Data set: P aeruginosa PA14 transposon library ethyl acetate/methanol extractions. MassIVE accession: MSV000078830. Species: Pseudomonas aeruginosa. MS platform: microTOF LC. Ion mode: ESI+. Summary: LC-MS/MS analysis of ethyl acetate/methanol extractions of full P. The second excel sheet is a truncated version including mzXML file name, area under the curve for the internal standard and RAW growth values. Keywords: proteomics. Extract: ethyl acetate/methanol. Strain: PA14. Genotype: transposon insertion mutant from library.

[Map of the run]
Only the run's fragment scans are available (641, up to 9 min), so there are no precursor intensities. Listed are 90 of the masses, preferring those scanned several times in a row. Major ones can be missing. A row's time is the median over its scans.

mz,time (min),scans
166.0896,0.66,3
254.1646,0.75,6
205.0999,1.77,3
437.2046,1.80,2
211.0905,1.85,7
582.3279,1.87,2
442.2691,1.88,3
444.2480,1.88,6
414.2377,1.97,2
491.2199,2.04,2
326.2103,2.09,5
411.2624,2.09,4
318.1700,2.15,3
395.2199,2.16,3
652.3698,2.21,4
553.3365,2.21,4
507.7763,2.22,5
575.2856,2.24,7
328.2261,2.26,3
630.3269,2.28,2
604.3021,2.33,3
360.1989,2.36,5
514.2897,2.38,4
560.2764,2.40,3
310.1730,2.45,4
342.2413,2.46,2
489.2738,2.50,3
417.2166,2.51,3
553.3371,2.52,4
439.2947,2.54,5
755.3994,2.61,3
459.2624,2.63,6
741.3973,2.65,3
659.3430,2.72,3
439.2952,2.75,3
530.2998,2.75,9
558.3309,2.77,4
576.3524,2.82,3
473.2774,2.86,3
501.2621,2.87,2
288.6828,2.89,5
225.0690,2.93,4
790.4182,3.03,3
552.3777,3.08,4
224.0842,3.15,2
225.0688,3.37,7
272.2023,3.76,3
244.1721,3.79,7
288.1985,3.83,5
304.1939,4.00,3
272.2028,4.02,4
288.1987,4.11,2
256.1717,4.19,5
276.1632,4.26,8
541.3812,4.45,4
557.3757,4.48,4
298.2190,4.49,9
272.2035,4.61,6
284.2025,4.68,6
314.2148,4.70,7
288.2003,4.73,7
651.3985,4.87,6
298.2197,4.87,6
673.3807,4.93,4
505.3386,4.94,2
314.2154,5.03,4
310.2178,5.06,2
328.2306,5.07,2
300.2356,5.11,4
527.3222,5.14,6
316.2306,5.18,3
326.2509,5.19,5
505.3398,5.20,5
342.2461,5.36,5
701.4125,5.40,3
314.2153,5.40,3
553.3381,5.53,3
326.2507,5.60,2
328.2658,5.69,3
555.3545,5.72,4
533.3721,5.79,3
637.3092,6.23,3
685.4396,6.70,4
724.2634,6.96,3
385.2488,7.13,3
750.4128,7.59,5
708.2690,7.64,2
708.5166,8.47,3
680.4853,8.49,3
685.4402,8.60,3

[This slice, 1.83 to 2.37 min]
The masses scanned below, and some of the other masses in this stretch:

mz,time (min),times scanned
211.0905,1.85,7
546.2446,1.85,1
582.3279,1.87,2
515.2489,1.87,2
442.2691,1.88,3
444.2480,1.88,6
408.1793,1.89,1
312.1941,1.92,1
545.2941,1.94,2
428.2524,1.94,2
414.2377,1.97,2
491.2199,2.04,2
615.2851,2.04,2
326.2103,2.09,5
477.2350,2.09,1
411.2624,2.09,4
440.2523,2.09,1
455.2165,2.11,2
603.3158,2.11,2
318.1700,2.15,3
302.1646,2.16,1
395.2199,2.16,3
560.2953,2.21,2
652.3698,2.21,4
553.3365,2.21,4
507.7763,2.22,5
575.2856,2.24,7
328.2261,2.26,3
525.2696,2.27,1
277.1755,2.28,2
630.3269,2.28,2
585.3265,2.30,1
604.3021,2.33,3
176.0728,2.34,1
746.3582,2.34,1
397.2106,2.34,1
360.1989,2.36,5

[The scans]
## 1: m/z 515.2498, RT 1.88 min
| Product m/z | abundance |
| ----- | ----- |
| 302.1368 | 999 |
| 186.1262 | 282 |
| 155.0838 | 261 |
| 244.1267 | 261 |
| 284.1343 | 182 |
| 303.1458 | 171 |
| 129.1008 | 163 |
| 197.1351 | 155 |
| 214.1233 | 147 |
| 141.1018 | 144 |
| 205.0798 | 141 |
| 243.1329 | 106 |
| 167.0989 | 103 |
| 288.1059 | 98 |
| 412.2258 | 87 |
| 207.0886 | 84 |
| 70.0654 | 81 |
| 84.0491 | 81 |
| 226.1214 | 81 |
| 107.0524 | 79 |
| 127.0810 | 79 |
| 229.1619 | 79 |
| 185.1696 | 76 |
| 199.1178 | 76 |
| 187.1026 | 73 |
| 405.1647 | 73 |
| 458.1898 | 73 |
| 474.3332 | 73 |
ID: C21H35N6O9+; most likely C21H34N6O9 as [M+H]+. No structure assigned. (p = 0.93). Class: Carboxylic acids and derivatives. A better scan would help confirm this.
Candidates for C21H34N6O9 [M+H]+, with the chance of each: CC(C)C(NC(=O)C(N)CC(N)=O)C(=O)N1CCCC1C(=O)NCC(=O)NC(CCC(=O)O)C(=O)O (in silico) (0.19); other (0.81)
Peak formulas, by exact mass: 458.1898 C18H28N5O9+ (C3H7N lost); 226.1214 C15H16NO+; 214.1233 C14H16NO+; 199.1178 C8H15N4O2+; 186.1262 C13H16N+; 155.0838 C12H11+; 141.1018 C7H13N2O+; 70.0654 C4H8N+

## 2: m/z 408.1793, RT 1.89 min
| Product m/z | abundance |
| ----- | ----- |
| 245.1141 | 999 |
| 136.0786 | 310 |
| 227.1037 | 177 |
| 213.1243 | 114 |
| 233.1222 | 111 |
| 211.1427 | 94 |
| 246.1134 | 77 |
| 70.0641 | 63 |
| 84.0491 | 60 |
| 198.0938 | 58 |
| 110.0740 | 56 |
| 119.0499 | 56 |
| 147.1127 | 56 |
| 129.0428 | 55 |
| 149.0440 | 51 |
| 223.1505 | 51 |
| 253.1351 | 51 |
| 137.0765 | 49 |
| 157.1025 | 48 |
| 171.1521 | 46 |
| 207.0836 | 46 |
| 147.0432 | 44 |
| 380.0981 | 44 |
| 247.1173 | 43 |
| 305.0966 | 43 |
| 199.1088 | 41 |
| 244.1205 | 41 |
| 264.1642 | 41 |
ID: Best ion formula, uncertain: C19H26N3O7+. (p = 0.58).
Candidates for C19H25N3O7 [M+H]+, with the chance of each: Tyr-Pro-Glu, NC(Cc1ccc(O)cc1)C(=O)N1CCCC1C(=O)NC(CCC(=O)O)C(=O)O (0.31); other (0.69)
Peak formulas, by exact mass: 253.1351 C16H17N2O+; 246.1134 C14H16NO3+; 245.1141 C10H17N2O5+; 227.1037 C10H15N2O4+; 223.1505 C17H19+; 213.1243 C10H17N2O3+; 211.1427 C11H19N2O2+; 199.1088 C9H15N2O3+; 157.1025 C12H13+; 149.0440 C5H9O5+; 147.1127 C6H15N2O2+; 147.0432 C9H7O2+; 119.0499 C8H7O+; 70.0641 C4H8N+

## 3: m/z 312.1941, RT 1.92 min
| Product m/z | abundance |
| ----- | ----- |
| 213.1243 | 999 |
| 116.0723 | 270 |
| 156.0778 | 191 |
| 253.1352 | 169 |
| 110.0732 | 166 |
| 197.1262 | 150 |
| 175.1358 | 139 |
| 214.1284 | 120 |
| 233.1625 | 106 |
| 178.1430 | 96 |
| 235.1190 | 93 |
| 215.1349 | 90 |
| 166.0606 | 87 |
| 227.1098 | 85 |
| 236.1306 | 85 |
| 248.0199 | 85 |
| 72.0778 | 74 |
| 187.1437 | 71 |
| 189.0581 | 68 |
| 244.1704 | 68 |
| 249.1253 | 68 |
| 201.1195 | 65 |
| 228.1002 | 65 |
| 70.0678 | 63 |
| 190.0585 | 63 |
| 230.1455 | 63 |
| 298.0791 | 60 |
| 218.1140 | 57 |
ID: Tentatively Val-pro-pro, CC(C)C(N)C(=O)N1CCCC1C(=O)N1CCCC1C(=O)O or a related isomer (C15H25N3O4, [M+H]+). (p = 0.60).
Peak formulas, by exact mass: 249.1253 C13H17N2O3+; 236.1306 C13H18NO3+ (C2H8N2O lost); 228.1002 C9H14N3O4+ (C6H12 lost); 218.1140 C8H16N3O4+ (C7H10 lost); 213.1243 C10H17N2O3+ (C5H9NO lost); 197.1262 C10H17N2O2+; 187.1437 C9H19N2O2+; 178.1430 C8H20NO3+; 166.0606 C7H8N3O2+; 156.0778 C6H10N3O2+; 116.0723 C5H10NO2+

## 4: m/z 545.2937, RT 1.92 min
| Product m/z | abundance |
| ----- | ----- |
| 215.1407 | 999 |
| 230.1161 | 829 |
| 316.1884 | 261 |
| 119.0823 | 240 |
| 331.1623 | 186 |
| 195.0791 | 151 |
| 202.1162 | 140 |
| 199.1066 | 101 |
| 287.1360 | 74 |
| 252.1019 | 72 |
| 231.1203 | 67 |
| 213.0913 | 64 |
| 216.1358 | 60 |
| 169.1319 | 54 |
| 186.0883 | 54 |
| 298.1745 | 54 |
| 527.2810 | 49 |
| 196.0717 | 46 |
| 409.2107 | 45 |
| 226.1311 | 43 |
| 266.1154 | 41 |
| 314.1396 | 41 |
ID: C23H41N6O9+; most likely C23H40N6O9 as [M+H]+. No structure assigned. (p = 0.93). Class: Carboxylic acids and derivatives. A better scan would help confirm this.
Candidates for C23H40N6O9 [M+H]+, with the chance of each: CC(C)C(NC(=O)C1CCCN1C(=O)C(NC(=O)C(CCC(N)=O)NC(=O)C(N)C(C)O)C(C)O)C(=O)O (in silico) (0.19); other (0.81)
Peak formulas, by exact mass: 527.2810 C23H39N6O8+ (H2O lost); 331.1623 C13H23N4O6+; 252.1019 C16H14NO2+; 213.0913 C14H13O2+; 199.1066 C9H15N2O3+; 196.0717 C8H10N3O3+; 186.0883 C7H12N3O3+; 119.0823 C4H11N2O2+

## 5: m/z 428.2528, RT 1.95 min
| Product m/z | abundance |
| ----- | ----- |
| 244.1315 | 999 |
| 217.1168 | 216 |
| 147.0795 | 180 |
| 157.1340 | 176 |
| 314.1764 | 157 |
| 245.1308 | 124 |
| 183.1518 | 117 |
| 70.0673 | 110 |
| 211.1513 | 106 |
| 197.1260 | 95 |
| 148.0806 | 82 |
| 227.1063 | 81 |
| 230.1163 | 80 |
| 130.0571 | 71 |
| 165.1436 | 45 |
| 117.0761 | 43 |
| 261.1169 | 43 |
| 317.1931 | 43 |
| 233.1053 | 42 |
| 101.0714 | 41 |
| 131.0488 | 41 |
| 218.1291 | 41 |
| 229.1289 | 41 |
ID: C19H34N5O6+; most likely C19H33N5O6 as [M+H]+. No structure assigned. (p = 0.91). Class: Polypeptides. A better scan would help confirm this.
Candidates for C19H33N5O6 [M+H]+, with the chance of each: CCC(C)C(NC(=O)C(C)N)C(=O)N1CCCC1C(=O)NC(CCC(N)=O)C(=O)O (in silico) (0.12); CC(C)CC(NC(=O)C(C)N)C(=O)N1CCCC1C(=O)NC(CCC(N)=O)C(=O)O (in silico) (0.08); other (0.80)
Peak formulas, by exact mass: 317.1931 C16H29O6+; 261.1169 C9H17N4O5+; 244.1315 C10H18N3O4+; 230.1163 C14H16NO2+; 229.1289 C9H17N4O3+; 227.1063 C15H15O2+; 218.1291 C12H16N3O+; 197.1260 C5H17N4O4+; 157.1340 C8H17N2O+; 147.0795 C10H11O+; 131.0488 C9H7O+; 101.0714 C4H9N2O+

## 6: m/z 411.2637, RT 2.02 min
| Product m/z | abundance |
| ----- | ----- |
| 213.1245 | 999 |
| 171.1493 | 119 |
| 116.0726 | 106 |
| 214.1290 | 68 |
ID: [M+H]+ of C20H34N4O5; probably CC(C)C(N)C(=O)NC(C(=O)N1CCCC1C(=O)N1CCCC1C(=O)O)C(C)C or a near isomer. (p = 0.78). Class: Polypeptides.
Peak formulas, by exact mass: 213.1245 C10H17N2O3+; 171.1493 C9H19N2O+

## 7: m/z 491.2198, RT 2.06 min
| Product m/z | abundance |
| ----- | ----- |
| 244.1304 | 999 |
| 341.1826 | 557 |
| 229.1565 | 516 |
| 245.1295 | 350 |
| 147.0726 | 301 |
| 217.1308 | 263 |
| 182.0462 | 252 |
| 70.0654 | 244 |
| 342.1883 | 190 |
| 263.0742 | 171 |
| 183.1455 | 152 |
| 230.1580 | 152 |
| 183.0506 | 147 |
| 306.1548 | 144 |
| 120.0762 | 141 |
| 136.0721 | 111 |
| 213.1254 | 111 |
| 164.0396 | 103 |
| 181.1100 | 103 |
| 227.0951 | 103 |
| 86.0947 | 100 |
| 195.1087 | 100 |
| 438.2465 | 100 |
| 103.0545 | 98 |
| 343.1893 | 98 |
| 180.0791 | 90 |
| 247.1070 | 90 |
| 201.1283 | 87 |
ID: C20H35N4O8S+; most likely C20H34N4O8S as [M+H]+. No structure assigned. (p = 0.92). Class: Polypeptides. A better scan would help confirm this.
Peak formulas, by exact mass: 247.1070 C13H15N2O3+; 201.1283 C14H17O+; 195.1087 C5H15N4O4+; 136.0721 C3H10N3O3+; 120.0762 C3H10N3O2+; 103.0545 C8H7+; 86.0947 C5H12N+; 70.0654 C4H8N+

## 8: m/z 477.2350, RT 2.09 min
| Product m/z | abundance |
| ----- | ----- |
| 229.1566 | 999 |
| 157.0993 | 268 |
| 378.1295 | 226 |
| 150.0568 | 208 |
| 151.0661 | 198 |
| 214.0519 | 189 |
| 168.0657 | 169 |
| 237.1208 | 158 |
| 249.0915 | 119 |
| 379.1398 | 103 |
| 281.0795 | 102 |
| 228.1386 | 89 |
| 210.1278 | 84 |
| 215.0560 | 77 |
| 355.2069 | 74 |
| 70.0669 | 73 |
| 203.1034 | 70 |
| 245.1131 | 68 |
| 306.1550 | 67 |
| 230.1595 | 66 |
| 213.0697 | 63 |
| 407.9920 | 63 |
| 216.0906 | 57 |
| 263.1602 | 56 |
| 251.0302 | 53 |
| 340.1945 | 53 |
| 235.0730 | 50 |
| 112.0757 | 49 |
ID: Best ion formula, uncertain: C20H37N4O7S+. A better scan would help confirm this. (p = 0.74).
Peak formulas, by exact mass: 378.1295 C14H24N3O7S+ (C6H13N lost); 355.2069 C18H31N2O3S+; 340.1945 C18H30NO3S+; 281.0795 C9H17N2O6S+; 228.1386 C15H18NO+; 203.1034 C8H15N2O4+; 168.0657 C8H10NO3+; 157.0993 C12H13+; 112.0757 C6H10NO+; 70.0669 C4H8N+

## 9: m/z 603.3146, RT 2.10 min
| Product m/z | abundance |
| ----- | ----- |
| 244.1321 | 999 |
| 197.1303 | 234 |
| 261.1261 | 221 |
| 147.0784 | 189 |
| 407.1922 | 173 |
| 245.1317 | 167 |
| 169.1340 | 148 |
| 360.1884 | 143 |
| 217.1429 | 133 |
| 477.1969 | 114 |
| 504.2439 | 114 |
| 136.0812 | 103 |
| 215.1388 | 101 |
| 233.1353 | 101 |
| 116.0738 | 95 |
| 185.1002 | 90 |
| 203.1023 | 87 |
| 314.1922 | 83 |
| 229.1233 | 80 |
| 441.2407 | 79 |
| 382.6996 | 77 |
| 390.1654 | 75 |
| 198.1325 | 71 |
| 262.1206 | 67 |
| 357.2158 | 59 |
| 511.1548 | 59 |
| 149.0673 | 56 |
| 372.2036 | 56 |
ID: Best ion formula, uncertain: C29H43N6O8+. A better scan would help confirm this. (p = 0.58).
Candidates for C29H42N6O8 [M+H]+, with the chance of each: CC(C)C(N)C(=O)N1CCCC1C(=O)NC(Cc1ccc(O)cc1)C(=O)N1CCCC1C(=O)NC(CCC(N)=O)C(=O)O (0.21); CC(C)C(NC(=O)C1CCCN1)C(=O)NC(Cc1ccc(O)cc1)C(=O)NC(CCC(N)=O)C(=O)N1CCCC1C(=O)O (in silico) (0.03); other (0.76)
Peak formulas, by exact mass: 504.2439 C24H34N5O7+ (C5H9NO lost); 245.1317 C19H17+; 244.1321 C15H18NO2+; 233.1353 C7H17N6O3+; 215.1388 C10H19N2O3+; 169.1340 C9H17N2O+

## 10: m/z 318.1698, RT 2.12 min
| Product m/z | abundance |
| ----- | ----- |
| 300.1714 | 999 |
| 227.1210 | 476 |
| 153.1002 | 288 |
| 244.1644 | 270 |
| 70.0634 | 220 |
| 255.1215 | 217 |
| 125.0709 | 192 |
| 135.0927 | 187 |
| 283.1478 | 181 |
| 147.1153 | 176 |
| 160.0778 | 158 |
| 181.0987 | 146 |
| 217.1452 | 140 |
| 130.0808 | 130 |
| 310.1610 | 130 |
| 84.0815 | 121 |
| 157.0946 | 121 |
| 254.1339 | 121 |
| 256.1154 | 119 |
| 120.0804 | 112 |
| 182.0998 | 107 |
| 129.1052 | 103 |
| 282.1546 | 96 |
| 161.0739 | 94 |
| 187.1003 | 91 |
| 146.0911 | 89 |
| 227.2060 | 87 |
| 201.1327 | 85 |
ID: Best ion formula, uncertain: C18H24NO4+. A better scan would help confirm this. Some main peaks are unassigned, so the spectrum may be mixed.

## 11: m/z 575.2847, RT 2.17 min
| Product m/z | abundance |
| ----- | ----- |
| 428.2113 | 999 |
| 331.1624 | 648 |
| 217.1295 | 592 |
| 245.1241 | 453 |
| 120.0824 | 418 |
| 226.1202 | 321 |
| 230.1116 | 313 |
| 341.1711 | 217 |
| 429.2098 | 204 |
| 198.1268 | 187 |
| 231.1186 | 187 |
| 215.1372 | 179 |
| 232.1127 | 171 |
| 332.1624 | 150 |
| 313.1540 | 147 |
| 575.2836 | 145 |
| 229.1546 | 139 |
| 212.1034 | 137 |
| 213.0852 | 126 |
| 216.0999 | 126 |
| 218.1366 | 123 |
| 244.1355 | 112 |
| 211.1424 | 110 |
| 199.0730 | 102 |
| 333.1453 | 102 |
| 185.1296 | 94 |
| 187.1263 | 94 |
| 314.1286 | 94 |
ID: Best ion formula, uncertain: C27H39N6O8+. A better scan would help confirm this. (p = 0.66).
Candidates for C27H38N6O8 [M+H]+, with the chance of each: NC(=O)CCC(NC(=O)C1CCCN1C(=O)C1CCCN1C(=O)C(N)Cc1ccccc1)C(=O)NC(CO)C(=O)O (0.24); other (0.76)
Peak formulas, by exact mass: 575.2836 C27H39N6O8+ precursor; 245.1241 C9H17N4O4+; 244.1355 C15H18NO2+; 232.1127 C17H14N+; 229.1546 C11H21N2O3+; 217.1295 C8H17N4O3+; 212.1034 C9H14N3O3+; 198.1268 C14H16N+; 185.1296 C9H17N2O2+; 120.0824 C8H10N+

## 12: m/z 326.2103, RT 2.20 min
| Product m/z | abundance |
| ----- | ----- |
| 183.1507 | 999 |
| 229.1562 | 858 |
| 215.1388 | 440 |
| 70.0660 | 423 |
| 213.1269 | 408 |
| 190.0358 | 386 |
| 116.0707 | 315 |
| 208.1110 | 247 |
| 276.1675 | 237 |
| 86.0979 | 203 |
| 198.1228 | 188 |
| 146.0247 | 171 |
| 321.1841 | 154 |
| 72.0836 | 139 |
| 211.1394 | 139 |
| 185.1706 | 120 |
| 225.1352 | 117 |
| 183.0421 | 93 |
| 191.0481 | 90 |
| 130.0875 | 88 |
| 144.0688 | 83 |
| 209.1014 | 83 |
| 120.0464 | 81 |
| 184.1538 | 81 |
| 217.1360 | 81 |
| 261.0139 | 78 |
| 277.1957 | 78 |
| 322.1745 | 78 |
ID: Best ion formula, uncertain: C16H28N3O4+. A better scan would help confirm this. (p = 0.76).
Candidates for C16H27N3O4 [M+H]+, with the chance of each: Pro-Ile-Pro, CCC(C)C(NC(=O)C1CCCN1)C(=O)N1CCCC1C(=O)O (0.11); Ile-Pro-Pro, CCC(C)C(N)C(=O)N1CCCC1C(=O)N1CCCC1C(=O)O (0.09); Pro-Leu-Pro, CC(C)CC(NC(=O)C1CCCN1)C(=O)N1CCCC1C(=O)O (0.08); Leu-Pro-Pro, CC(C)CC(N)C(=O)N1CCCC1C(=O)N1CCCC1C(=O)O (0.06); Pro-Pro-Ile, CCC(C)C(NC(=O)C1CCCN1C(=O)C1CCCN1)C(=O)O (0.03); other (0.63)
Peak formulas, by exact mass: 276.1675 C15H22N3O2+; 229.1562 C11H21N2O3+ (C5H7NO lost); 217.1360 C13H17N2O+; 215.1388 C10H19N2O3+; 213.1269 C15H17O+; 208.1110 C15H14N+; 198.1228 C9H16N3O2+; 183.1507 C10H19N2O+; 183.0421 C7H7N2O4+; 130.0875 C6H12NO2+; 116.0707 C5H10NO2+; 86.0979 C5H12N+; 70.0660 C4H8N+

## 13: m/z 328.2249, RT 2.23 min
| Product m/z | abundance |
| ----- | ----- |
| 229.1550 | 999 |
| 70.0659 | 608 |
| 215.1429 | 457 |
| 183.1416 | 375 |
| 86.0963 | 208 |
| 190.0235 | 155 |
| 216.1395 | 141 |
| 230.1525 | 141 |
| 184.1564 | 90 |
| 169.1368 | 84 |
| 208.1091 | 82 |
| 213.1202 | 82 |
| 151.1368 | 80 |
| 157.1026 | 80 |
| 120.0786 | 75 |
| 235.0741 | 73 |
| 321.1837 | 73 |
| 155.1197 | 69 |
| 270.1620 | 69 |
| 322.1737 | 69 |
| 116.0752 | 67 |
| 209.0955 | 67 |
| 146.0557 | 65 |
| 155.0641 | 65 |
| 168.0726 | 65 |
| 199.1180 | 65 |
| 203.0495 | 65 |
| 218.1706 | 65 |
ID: Best ion formula, uncertain: C16H30N3O4+. (p = 0.58).
Candidates for C16H29N3O4 [M+H]+, with the chance of each: CCC(C)C(NC(=O)C1CCCN1C(=O)C(N)C(C)C)C(=O)O (0.15); Diprotin B, CC(C)CC(NC(=O)C1CCCN1C(=O)C(N)C(C)C)C(=O)O (0.13); Ile-Pro-Val, CCC(C)C(N)C(=O)N1CCCC1C(=O)NC(C(=O)O)C(C)C (0.10); other (0.62)
Peak formulas, by exact mass: 229.1550 C11H21N2O3+ (C5H9NO lost); 216.1395 C14H18NO+; 215.1429 C15H19O+; 157.1026 C12H13+; 155.1197 C8H15N2O+; 146.0557 C4H8N3O3+; 86.0963 C5H12N+; 70.0659 C4H8N+

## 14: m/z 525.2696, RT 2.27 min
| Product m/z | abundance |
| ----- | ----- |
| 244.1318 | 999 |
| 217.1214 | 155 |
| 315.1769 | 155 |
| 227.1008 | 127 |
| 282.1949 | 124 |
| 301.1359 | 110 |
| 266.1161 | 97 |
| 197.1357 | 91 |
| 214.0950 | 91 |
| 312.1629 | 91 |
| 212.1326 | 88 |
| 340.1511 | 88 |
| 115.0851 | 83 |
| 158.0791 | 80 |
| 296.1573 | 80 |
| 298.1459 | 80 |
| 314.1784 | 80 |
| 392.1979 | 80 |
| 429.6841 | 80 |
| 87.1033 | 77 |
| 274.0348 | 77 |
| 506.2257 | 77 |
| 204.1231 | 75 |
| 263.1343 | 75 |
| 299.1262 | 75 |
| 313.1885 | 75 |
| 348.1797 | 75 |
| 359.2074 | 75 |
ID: C23H37N6O8+; most likely C23H36N6O8 as [M+H]+. No structure assigned. A better scan would help confirm this. (p = 0.74).
Peak formulas, by exact mass: 392.1979 C16H30N3O8+; 263.1343 C9H19N4O5+

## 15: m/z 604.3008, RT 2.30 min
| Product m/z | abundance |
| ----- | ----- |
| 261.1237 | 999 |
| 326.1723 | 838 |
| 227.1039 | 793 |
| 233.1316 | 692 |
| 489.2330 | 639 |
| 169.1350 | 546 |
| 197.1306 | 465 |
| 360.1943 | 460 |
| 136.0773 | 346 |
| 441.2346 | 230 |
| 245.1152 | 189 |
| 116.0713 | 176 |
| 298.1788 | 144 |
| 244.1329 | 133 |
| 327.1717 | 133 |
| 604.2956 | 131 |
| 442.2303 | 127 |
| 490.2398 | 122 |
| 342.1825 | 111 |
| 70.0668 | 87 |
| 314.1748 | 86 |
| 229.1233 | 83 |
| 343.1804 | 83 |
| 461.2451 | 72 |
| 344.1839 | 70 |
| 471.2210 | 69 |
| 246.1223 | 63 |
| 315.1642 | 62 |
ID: [M+H]+ of C29H41N5O9; probably beta-casochemotide-1, CC(C)C(NC(=O)C1CCCN1C(=O)C(N)Cc1ccc(O)cc1)C(=O)NC(CCC(=O)O)C(=O)N1CCCC1C(=O)O or a near isomer. (p = 0.73). Class: Polypeptides.
Peak formulas, by exact mass: 604.2956 C29H42N5O9+ precursor; 489.2330 C24H33N4O7+; 471.2210 C24H31N4O6+; 342.1825 C19H24N3O3+; 314.1748 C19H24NO3+; 261.1237 C14H17N2O3+; 244.1329 C15H18NO2+; 233.1316 C18H17+; 229.1233 C15H17O2+; 169.1350 C9H17N2O+; 136.0773 C8H10NO+; 116.0713 C5H10NO2+; 70.0668 C4H8N+

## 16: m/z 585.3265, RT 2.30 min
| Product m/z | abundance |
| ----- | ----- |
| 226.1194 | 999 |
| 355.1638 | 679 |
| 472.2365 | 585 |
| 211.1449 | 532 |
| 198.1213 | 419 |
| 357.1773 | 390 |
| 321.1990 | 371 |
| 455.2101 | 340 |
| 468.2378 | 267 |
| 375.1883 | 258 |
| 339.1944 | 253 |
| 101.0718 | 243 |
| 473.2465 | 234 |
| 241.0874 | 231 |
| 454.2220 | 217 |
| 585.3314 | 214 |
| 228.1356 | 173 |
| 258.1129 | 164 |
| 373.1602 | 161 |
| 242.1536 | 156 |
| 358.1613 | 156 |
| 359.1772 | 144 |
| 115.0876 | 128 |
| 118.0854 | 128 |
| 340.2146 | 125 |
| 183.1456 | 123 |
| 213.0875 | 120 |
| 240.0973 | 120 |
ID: C26H45N6O9+; most likely C26H44N6O9 as [M+H]+. No structure assigned. A better scan would help confirm this. (p = 0.85).
Candidates for C26H44N6O9 [M+H]+, with the chance of each: CCC(C)C(N)C(=O)N1CCCC1C(=O)NC(CCC(N)=O)C(=O)NC(CCC(=O)O)C(=O)NC(C(=O)O)C(C)C (in silico) (0.06); CC(C)CC(N)C(=O)N1CCCC1C(=O)NC(CCC(N)=O)C(=O)NC(CCC(=O)O)C(=O)NC(C(=O)O)C(C)C (in silico) (0.04); other (0.90)
Peak formulas, by exact mass: 472.2365 C20H34N5O8+; 468.2378 C22H34N3O8+; 455.2101 C20H31N4O8+; 454.2220 C21H32N3O8+; 373.1602 C16H25N2O8+; 358.1613 C15H24N3O7+; 357.1773 C15H25N4O6+; 355.1638 C15H23N4O6+; 339.1944 C17H27N2O5+; 258.1129 C15H16NO3+; 242.1536 C16H20NO+; 240.0973 C10H14N3O4+; 226.1194 C10H16N3O3+; 211.1449 C11H19N2O2+; 118.0854 C5H12NO2+; 115.0876 C5H11N2O+; 101.0718 C4H9N2O+

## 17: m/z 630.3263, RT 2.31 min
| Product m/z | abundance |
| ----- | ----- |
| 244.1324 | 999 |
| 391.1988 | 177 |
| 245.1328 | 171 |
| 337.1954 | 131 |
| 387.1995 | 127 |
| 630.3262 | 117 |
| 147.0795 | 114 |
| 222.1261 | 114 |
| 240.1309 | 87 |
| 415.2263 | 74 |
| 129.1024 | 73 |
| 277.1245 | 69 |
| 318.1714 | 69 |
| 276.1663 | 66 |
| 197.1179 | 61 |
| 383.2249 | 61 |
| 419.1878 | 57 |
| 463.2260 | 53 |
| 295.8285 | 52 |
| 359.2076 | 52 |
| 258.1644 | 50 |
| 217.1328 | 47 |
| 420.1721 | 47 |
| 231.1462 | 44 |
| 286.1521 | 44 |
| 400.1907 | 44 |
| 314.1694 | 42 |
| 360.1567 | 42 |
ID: C30H44N7O8+; most likely C30H43N7O8 as [M+H]+. No structure assigned. A better scan would help confirm this. (p = 0.78).
Candidates for C30H43N7O8 [M+H]+, with the chance of each: NCCCCC(NC(=O)C1CCC(=O)N1)C(=O)NC(Cc1ccccc1)C(=O)N1CCCC1C(=O)NC(CCC(N)=O)C(=O)O (in silico) (0.13); other (0.87)
Peak formulas, by exact mass: 630.3262 C30H44N7O8+ precursor; 276.1663 C10H22N5O4+; 258.1644 C9H20N7O2+; 240.1309 C6H18N5O5+; 231.1462 C9H19N4O3+; 217.1328 C13H17N2O+; 197.1179 C11H17O3+; 147.0795 C10H11O+; 129.1024 C6H13N2O+

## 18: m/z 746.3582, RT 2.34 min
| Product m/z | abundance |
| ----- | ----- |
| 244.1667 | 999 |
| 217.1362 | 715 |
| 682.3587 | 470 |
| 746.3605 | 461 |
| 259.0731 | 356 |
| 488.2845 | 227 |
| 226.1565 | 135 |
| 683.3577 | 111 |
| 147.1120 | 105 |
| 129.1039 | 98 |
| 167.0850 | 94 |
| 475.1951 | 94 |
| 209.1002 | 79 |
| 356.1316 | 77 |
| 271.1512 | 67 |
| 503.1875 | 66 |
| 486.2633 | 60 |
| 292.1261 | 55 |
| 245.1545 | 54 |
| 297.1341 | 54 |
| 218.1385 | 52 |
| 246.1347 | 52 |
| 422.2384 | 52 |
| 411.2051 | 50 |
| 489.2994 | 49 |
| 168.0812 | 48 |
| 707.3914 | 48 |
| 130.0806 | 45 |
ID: C35H52N7O9S+; most likely C35H51N7O9S as [M+H]+. No structure assigned. (p = 0.89). Class: Polypeptides.
Candidates for C35H51N7O9S [M+H]+, with the chance of each: CS(=O)CCC(NC(=O)C1CCC(=O)N1)C(=O)N1CCCC1C(=O)NC(Cc1ccccc1)C(=O)N1CCCC1C(=O)NC(CCCCN)C(=O)O (in silico) (0.22); other (0.78)
Peak formulas, by exact mass: 746.3605 C35H52N7O9S+ precursor; 217.1362 C10H21N2OS+; 147.1120 C6H15N2O2+; 129.1039 C6H13N2O+

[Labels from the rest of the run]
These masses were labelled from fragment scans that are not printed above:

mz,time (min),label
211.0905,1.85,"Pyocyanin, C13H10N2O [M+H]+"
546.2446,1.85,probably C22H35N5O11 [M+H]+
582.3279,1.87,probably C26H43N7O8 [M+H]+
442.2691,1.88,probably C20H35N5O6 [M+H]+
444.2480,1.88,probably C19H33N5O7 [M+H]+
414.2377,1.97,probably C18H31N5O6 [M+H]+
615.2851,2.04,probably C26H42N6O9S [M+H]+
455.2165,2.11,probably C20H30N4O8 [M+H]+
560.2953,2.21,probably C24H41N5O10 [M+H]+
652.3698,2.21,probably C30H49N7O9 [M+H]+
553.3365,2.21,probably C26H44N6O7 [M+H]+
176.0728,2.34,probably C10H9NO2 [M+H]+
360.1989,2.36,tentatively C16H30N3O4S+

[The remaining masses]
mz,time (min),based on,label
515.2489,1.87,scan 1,probably C21H34N6O9 [M+H]+
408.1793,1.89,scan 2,tentatively C19H26N3O7+
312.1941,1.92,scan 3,"tentatively Val-pro-pro or an isomer, C15H25N3O4 [M+H]+"
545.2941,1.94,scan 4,probably C23H40N6O9 [M+H]+
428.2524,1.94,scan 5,probably C19H33N5O6 [M+H]+
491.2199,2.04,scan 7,probably C20H34N4O8S [M+H]+
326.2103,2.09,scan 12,tentatively C16H28N3O4+
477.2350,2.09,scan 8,tentatively C20H37N4O7S+
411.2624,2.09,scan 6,"likely CC(C)C(N)C(=O)NC(C(=O)N1CCCC1C(=O)N1CCCC1C(=O)O)C(C)C or an isomer, C20H34N4O5 [M+H]+"
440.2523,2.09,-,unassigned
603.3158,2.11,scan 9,tentatively C29H43N6O8+
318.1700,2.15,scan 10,tentatively C18H24NO4+ (the spectrum may be mixed)
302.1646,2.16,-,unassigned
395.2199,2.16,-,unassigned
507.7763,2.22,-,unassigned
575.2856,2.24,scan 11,tentatively C27H39N6O8+
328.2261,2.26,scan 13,tentatively C16H30N3O4+
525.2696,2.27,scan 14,probably C23H36N6O8 [M+H]+
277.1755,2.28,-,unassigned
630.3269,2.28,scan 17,probably C30H43N7O8 [M+H]+
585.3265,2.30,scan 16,probably C26H44N6O9 [M+H]+
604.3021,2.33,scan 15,"likely beta-casochemotide-1 or an isomer, C29H41N5O9 [M+H]+"
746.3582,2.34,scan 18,probably C35H51N7O9S [M+H]+
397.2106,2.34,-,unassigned